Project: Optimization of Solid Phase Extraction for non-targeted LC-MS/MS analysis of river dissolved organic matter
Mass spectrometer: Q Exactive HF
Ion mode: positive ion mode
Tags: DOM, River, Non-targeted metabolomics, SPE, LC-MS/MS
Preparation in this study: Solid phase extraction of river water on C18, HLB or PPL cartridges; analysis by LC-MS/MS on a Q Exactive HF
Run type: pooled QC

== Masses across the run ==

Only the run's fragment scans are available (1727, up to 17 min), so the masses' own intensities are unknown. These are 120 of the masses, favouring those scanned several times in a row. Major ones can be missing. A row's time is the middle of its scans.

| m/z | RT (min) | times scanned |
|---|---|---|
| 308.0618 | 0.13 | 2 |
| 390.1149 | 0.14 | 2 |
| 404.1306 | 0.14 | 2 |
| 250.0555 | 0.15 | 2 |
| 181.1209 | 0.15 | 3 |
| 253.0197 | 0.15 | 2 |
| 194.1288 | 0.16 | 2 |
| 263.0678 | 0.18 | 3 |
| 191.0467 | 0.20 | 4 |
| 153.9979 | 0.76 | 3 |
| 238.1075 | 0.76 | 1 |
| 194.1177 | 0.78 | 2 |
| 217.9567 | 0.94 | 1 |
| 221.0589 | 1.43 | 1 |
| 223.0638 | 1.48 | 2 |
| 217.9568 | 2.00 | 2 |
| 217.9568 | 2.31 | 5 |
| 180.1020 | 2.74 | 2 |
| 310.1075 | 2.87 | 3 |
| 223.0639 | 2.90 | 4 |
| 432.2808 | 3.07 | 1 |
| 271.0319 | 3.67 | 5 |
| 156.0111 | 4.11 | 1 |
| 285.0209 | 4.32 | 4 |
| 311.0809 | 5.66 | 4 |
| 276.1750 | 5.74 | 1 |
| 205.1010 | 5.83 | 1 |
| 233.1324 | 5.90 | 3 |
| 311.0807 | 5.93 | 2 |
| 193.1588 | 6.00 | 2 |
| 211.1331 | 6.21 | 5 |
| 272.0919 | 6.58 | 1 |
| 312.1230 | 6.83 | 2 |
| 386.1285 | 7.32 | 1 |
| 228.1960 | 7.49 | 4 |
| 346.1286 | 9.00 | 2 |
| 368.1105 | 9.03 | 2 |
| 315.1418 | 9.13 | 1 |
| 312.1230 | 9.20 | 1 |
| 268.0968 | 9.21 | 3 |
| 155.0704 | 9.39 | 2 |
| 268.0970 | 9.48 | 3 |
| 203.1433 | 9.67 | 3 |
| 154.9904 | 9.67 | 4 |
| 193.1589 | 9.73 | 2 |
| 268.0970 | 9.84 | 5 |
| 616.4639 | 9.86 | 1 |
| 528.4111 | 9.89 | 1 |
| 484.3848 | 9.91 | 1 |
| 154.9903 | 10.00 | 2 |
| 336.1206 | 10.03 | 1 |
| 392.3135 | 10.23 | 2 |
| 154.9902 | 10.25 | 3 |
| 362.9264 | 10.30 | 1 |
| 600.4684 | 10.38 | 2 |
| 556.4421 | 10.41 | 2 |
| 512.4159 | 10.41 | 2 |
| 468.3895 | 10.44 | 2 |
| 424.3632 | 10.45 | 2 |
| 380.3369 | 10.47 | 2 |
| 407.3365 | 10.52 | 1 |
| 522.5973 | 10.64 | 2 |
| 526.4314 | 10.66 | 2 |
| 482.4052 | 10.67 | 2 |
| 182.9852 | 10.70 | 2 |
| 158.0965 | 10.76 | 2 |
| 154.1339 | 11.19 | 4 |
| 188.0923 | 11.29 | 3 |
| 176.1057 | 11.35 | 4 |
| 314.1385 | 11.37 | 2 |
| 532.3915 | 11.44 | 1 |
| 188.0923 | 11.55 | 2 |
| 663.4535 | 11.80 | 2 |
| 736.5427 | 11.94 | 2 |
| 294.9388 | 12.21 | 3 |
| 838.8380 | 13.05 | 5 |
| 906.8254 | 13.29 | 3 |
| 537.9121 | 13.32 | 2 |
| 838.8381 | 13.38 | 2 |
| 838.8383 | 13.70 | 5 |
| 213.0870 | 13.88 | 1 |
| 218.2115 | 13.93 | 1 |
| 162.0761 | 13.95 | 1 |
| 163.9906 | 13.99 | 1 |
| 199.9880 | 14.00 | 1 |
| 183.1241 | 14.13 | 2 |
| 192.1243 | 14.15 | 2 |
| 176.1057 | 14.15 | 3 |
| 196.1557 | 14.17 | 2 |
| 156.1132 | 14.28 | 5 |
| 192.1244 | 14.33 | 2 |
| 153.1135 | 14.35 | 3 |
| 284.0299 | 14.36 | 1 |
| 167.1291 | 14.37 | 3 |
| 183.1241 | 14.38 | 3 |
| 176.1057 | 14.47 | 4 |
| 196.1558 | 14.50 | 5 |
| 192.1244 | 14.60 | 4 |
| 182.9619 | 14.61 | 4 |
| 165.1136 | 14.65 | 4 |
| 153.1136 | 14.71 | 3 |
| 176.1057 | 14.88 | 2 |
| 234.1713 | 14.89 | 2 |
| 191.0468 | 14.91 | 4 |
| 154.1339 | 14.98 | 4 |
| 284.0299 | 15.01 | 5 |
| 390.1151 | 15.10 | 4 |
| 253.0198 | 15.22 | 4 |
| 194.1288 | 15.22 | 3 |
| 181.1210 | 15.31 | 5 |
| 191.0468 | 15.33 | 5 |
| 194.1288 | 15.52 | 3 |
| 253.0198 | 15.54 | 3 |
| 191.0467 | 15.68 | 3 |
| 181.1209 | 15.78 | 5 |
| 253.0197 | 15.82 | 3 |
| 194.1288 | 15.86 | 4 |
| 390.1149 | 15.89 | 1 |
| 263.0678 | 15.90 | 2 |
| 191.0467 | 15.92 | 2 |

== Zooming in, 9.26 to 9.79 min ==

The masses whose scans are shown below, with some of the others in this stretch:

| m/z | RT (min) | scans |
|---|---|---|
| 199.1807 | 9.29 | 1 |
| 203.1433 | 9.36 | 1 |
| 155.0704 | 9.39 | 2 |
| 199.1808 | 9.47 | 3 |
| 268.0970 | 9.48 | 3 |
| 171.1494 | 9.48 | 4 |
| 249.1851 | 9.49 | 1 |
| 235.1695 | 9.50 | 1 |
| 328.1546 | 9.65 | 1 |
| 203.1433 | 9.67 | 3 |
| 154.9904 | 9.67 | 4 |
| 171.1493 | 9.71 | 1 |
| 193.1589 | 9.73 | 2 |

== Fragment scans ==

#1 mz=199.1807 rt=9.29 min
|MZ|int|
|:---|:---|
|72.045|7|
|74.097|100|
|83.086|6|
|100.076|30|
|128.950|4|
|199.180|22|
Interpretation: C11H23N2O+; most likely C11H22N2O as [M+H]+. No structure assigned. Class: Organic carbonic acids and derivatives.
Possible structures for C11H22N2O [M+H]+ (probability): 3-cyclohexyl-1,1-diethylurea, CCN(CC)C(=O)NC1CCCCC1, p=0.20 | something else, p=0.80
Fragment ions: 72.045 C3H6NO+ | 74.097 C4H12N+ | 83.086 C6H11+ | 100.076 C5H10NO+ | 199.180 C11H23N2O+ (precursor)

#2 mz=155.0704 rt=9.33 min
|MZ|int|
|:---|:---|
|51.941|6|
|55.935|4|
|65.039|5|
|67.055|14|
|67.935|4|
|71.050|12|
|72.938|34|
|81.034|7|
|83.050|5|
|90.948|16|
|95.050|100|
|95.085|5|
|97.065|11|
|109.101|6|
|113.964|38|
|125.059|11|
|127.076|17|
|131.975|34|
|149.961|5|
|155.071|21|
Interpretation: Composition C8H11O3+; not identified further.
Fragment ions: 65.039 C5H5+ | 67.055 C5H7+ | 71.050 C4H7O+ | 81.034 C5H5O+ | 83.050 C5H7O+ | 95.050 C6H7O+ | 97.065 C6H9O+ | 125.059 C7H9O2+ | 127.076 C7H11O2+ | 155.071 C8H11O3+ (precursor)

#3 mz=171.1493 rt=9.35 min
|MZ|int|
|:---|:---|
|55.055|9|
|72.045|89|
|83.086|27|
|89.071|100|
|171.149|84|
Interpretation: C9H19N2O+; most likely C9H18N2O as [M+H]+. No structure assigned.
Possible structures for C9H18N2O [M+H]+ (probability): 3-Cyclohexyl-1,1-dimethylurea, CN(C)C(=O)NC1CCCCC1, p=0.24 | something else, p=0.76
Fragment ions: 55.055 C4H7+ | 72.045 C3H6NO+ | 83.086 C6H11+ | 89.071 C3H9N2O+ | 171.149 C9H19N2O+ (precursor)

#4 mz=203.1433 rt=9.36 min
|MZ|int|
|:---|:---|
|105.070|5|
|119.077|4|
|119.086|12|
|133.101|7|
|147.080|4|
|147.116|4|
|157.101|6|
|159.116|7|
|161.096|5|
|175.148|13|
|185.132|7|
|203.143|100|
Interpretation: Composition C14H19O+; not identified further.
Fragment ions: 105.070 C8H9+ | 119.086 C9H11+ | 133.101 C10H13+ | 147.080 C10H11O+ | 157.101 C12H13+ | 159.116 C12H15+ | 161.096 C11H13O+ | 175.148 C13H19+ | 185.132 C14H17+ | 203.143 C14H19O+ (precursor)

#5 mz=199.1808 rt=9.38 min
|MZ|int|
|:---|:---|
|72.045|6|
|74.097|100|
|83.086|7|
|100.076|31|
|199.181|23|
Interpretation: C11H23N2O+; most likely C11H22N2O as [M+H]+. No structure assigned. Class: Organic carbonic acids and derivatives.
Possible structures for C11H22N2O [M+H]+ (probability): 3-cyclohexyl-1,1-diethylurea, CCN(CC)C(=O)NC1CCCCC1, p=0.20 | something else, p=0.80
Fragment ions: 72.045 C3H6NO+ | 74.097 C4H12N+ | 83.086 C6H11+ | 100.076 C5H10NO+ | 199.181 C11H23N2O+ (precursor)

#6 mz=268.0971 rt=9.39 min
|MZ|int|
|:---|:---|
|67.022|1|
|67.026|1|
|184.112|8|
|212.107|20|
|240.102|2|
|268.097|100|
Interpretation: Composition C16H14NO3+; not identified further. Class: Coumarins and derivatives.
Fragment ions: 184.112 C13H14N+ | 212.107 C14H14NO+ | 240.102 C15H14NO2+ | 268.097 C16H14NO3+ (precursor)

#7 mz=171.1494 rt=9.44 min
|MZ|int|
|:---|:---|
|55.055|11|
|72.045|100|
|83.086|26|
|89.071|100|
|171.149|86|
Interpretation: C9H19N2O+; most likely C9H18N2O as [M+H]+. No structure assigned.
Possible structures for C9H18N2O [M+H]+ (probability): 3-Cyclohexyl-1,1-dimethylurea, CN(C)C(=O)NC1CCCCC1, p=0.24 | something else, p=0.76
Fragment ions: 55.055 C4H7+ | 72.045 C3H6NO+ | 83.086 C6H11+ | 89.071 C3H9N2O+ | 171.149 C9H19N2O+ (precursor)

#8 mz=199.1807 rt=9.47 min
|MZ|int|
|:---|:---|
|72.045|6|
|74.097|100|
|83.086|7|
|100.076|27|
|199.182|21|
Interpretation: C11H23N2O+; most likely C11H22N2O as [M+H]+. No structure assigned. Class: Organic carbonic acids and derivatives.
Possible structures for C11H22N2O [M+H]+ (probability): 3-cyclohexyl-1,1-diethylurea, CCN(CC)C(=O)NC1CCCCC1, p=0.20 | something else, p=0.80
Fragment ions: 72.045 C3H6NO+ | 74.097 C4H12N+ | 83.086 C6H11+ | 100.076 C5H10NO+ | 199.182 C11H23N2O+ (precursor)

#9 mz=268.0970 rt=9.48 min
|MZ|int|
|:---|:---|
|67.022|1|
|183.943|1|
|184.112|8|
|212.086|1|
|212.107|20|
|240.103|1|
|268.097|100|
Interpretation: Composition C16H14NO3+; not identified further. Class: Coumarins and derivatives.
Fragment ions: 184.112 C13H14N+ | 212.107 C14H14NO+ | 240.103 C15H14NO2+ | 268.097 C16H14NO3+ (precursor)

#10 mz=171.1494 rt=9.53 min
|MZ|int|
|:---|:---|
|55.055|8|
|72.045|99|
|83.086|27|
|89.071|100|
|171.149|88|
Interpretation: C9H19N2O+; most likely C9H18N2O as [M+H]+. No structure assigned.
Possible structures for C9H18N2O [M+H]+ (probability): 3-Cyclohexyl-1,1-dimethylurea, CN(C)C(=O)NC1CCCCC1, p=0.24 | something else, p=0.76
Fragment ions: 55.055 C4H7+ | 72.045 C3H6NO+ | 83.086 C6H11+ | 89.071 C3H9N2O+ | 171.149 C9H19N2O+ (precursor)

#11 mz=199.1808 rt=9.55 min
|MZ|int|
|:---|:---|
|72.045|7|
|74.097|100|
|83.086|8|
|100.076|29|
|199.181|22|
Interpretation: C11H23N2O+; most likely C11H22N2O as [M+H]+. No structure assigned. Class: Organic carbonic acids and derivatives.
Possible structures for C11H22N2O [M+H]+ (probability): 3-cyclohexyl-1,1-diethylurea, CCN(CC)C(=O)NC1CCCCC1, p=0.20 | something else, p=0.80
Fragment ions: 72.045 C3H6NO+ | 74.097 C4H12N+ | 83.086 C6H11+ | 100.076 C5H10NO+ | 199.181 C11H23N2O+ (precursor)

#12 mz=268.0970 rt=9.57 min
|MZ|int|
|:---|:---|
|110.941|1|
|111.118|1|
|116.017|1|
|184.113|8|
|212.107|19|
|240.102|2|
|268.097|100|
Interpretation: Composition C16H14NO3+; not identified further. Class: Coumarins and derivatives.
Fragment ions: 184.113 C13H14N+ | 212.107 C14H14NO+ | 240.102 C15H14NO2+ | 268.097 C16H14NO3+ (precursor)

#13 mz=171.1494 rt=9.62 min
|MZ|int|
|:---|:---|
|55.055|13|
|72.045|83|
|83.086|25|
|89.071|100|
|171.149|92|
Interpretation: C9H19N2O+; most likely C9H18N2O as [M+H]+. No structure assigned.
Possible structures for C9H18N2O [M+H]+ (probability): 3-Cyclohexyl-1,1-dimethylurea, CN(C)C(=O)NC1CCCCC1, p=0.24 | something else, p=0.76
Fragment ions: 55.055 C4H7+ | 72.045 C3H6NO+ | 83.086 C6H11+ | 89.071 C3H9N2O+ | 171.149 C9H19N2O+ (precursor)

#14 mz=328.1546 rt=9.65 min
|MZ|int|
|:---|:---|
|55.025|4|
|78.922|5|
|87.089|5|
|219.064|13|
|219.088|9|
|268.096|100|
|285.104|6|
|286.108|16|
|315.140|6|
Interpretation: Composition C19H22NO4+; not identified further.
Possible structures for C19H21NO4 [M+H]+ (probability): CC(C)OCc1cccc(-c2cc(C(=O)O)c(=O)n(C3CC3)c2)c1, p=0.10 | something else, p=0.90
Fragment ions: 268.096 C16H14NO3+ | 286.108 C16H16NO4+

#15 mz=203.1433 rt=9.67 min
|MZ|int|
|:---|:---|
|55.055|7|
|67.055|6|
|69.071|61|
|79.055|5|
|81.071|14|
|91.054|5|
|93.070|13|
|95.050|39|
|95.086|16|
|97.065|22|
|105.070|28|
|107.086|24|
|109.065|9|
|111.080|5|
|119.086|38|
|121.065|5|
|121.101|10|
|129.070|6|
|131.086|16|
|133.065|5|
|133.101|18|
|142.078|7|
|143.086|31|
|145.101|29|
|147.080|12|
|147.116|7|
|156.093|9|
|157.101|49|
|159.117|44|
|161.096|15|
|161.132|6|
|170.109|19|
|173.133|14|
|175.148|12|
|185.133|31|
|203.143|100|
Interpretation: Composition C14H19O+; not identified further.
Fragment ions: 55.055 C4H7+ | 67.055 C5H7+ | 69.071 C5H9+ | 79.055 C6H7+ | 81.071 C6H9+ | 91.054 C7H7+ | 93.070 C7H9+ | 95.050 C6H7O+ | 95.086 C7H11+ | 97.065 C6H9O+ | 105.070 C8H9+ | 107.086 C8H11+ | 109.065 C7H9O+ | 111.080 C7H11O+ | 119.086 C9H11+ | 121.065 C8H9O+ | 121.101 C9H13+ | 129.070 C10H9+ | 131.086 C10H11+ | 133.065 C9H9O+ | 133.101 C10H13+ | 142.078 C11H10+• | 143.086 C11H11+ | 145.101 C11H13+ | 147.080 C10H11O+ | 147.116 C11H15+ | 156.093 C12H12+• | 157.101 C12H13+ | 159.117 C12H15+ | 161.096 C11H13O+ | 161.132 C12H17+ | 170.109 C13H14+• | 173.133 C13H17+ | 175.148 C13H19+ | 185.133 C14H17+ | 203.143 C14H19O+ (precursor)

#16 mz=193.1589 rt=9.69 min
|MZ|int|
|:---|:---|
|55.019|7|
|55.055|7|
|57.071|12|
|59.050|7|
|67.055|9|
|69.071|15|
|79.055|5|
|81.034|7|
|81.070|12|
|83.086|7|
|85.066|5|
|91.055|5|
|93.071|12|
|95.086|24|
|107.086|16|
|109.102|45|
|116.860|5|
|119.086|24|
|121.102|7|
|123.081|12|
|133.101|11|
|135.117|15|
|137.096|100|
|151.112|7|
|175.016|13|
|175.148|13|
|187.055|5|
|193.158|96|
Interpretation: C13H21O+; most likely C13H20O as [M+H]+. No structure assigned.
Possible structures for C13H20O [M+H]+ (probability): beta-ionone, CC(=O)C=CC1=C(C)CCCC1(C)C, p=0.29 | 2-methyl-3-(2,6,6-trimethylcyclohex-2-en-1-yl)prop-2-enal, CC(C=O)=CC1C(C)=CCCC1(C)C, p=0.04 | 3a,6-dimethyl-6a-propan-2-yl-3,4-dihydro-1H-pentalen-2-one, CC1=CCC2(C)CC(=O)CC12C(C)C, p=0.04 | CC(C)=C1CCC2(C)CC(=O)CC12C, p=0.03 | something else, p=0.60
Fragment ions: 55.019 C3H3O+ | 55.055 C4H7+ | 57.071 C4H9+ | 59.050 C3H7O+ | 67.055 C5H7+ | 69.071 C5H9+ | 79.055 C6H7+ | 81.034 C5H5O+ | 81.070 C6H9+ | 83.086 C6H11+ | 85.066 C5H9O+ | 91.055 C7H7+ | 93.071 C7H9+ | 95.086 C7H11+ | 107.086 C8H11+ | 109.102 C8H13+ | 119.086 C9H11+ | 121.102 C9H13+ | 123.081 C8H11O+ | 133.101 C10H13+ | 135.117 C10H15+ | 137.096 C9H13O+ | 151.112 C10H15O+ | 175.148 C13H19+ | 193.158 C13H21O+ (precursor)

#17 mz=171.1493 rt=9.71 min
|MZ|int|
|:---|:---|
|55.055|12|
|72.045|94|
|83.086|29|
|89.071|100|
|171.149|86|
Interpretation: C9H19N2O+; most likely C9H18N2O as [M+H]+. No structure assigned.
Possible structures for C9H18N2O [M+H]+ (probability): 3-Cyclohexyl-1,1-dimethylurea, CN(C)C(=O)NC1CCCCC1, p=0.24 | something else, p=0.76
Fragment ions: 55.055 C4H7+ | 72.045 C3H6NO+ | 83.086 C6H11+ | 89.071 C3H9N2O+ | 171.149 C9H19N2O+ (precursor)

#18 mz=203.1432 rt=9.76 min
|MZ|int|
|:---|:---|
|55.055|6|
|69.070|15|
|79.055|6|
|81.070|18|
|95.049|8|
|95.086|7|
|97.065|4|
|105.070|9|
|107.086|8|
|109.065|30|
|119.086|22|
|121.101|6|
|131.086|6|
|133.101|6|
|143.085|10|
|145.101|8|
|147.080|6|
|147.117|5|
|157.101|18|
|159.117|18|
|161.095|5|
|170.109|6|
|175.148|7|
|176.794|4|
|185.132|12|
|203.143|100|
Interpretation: Composition C14H19O+; not identified further.
Fragment ions: 55.055 C4H7+ | 69.070 C5H9+ | 79.055 C6H7+ | 81.070 C6H9+ | 95.049 C6H7O+ | 95.086 C7H11+ | 97.065 C6H9O+ | 105.070 C8H9+ | 107.086 C8H11+ | 109.065 C7H9O+ | 119.086 C9H11+ | 121.101 C9H13+ | 131.086 C10H11+ | 133.101 C10H13+ | 143.085 C11H11+ | 145.101 C11H13+ | 147.080 C10H11O+ | 147.117 C11H15+ | 157.101 C12H13+ | 159.117 C12H15+ | 161.095 C11H13O+ | 170.109 C13H14+• | 175.148 C13H19+ | 185.132 C14H17+ | 203.143 C14H19O+ (precursor)

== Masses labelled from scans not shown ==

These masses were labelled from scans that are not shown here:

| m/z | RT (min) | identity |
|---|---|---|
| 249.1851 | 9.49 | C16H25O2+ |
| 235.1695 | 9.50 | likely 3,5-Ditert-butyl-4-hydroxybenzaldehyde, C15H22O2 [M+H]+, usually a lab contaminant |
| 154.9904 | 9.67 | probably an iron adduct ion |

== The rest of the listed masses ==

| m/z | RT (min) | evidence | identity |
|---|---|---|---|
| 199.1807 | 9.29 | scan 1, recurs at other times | probably C11H22N2O [M+H]+ (perhaps background, or a peak's tail) |
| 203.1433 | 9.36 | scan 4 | C14H19O+ |
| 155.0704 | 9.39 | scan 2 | C8H11O3+ |
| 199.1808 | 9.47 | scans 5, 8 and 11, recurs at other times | probably C11H22N2O [M+H]+ (perhaps background, or a peak's tail) |
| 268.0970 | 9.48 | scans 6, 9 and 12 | C16H14NO3+ |
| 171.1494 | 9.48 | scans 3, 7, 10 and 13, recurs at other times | probably C9H18N2O [M+H]+ (perhaps background, or a peak's tail) |
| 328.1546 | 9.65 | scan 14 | C19H22NO4+ |
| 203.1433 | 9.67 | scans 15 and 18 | C14H19O+ |
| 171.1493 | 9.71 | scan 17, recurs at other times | probably C9H18N2O [M+H]+ (perhaps background, or a peak's tail) |
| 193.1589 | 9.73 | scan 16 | probably C13H20O [M+H]+ |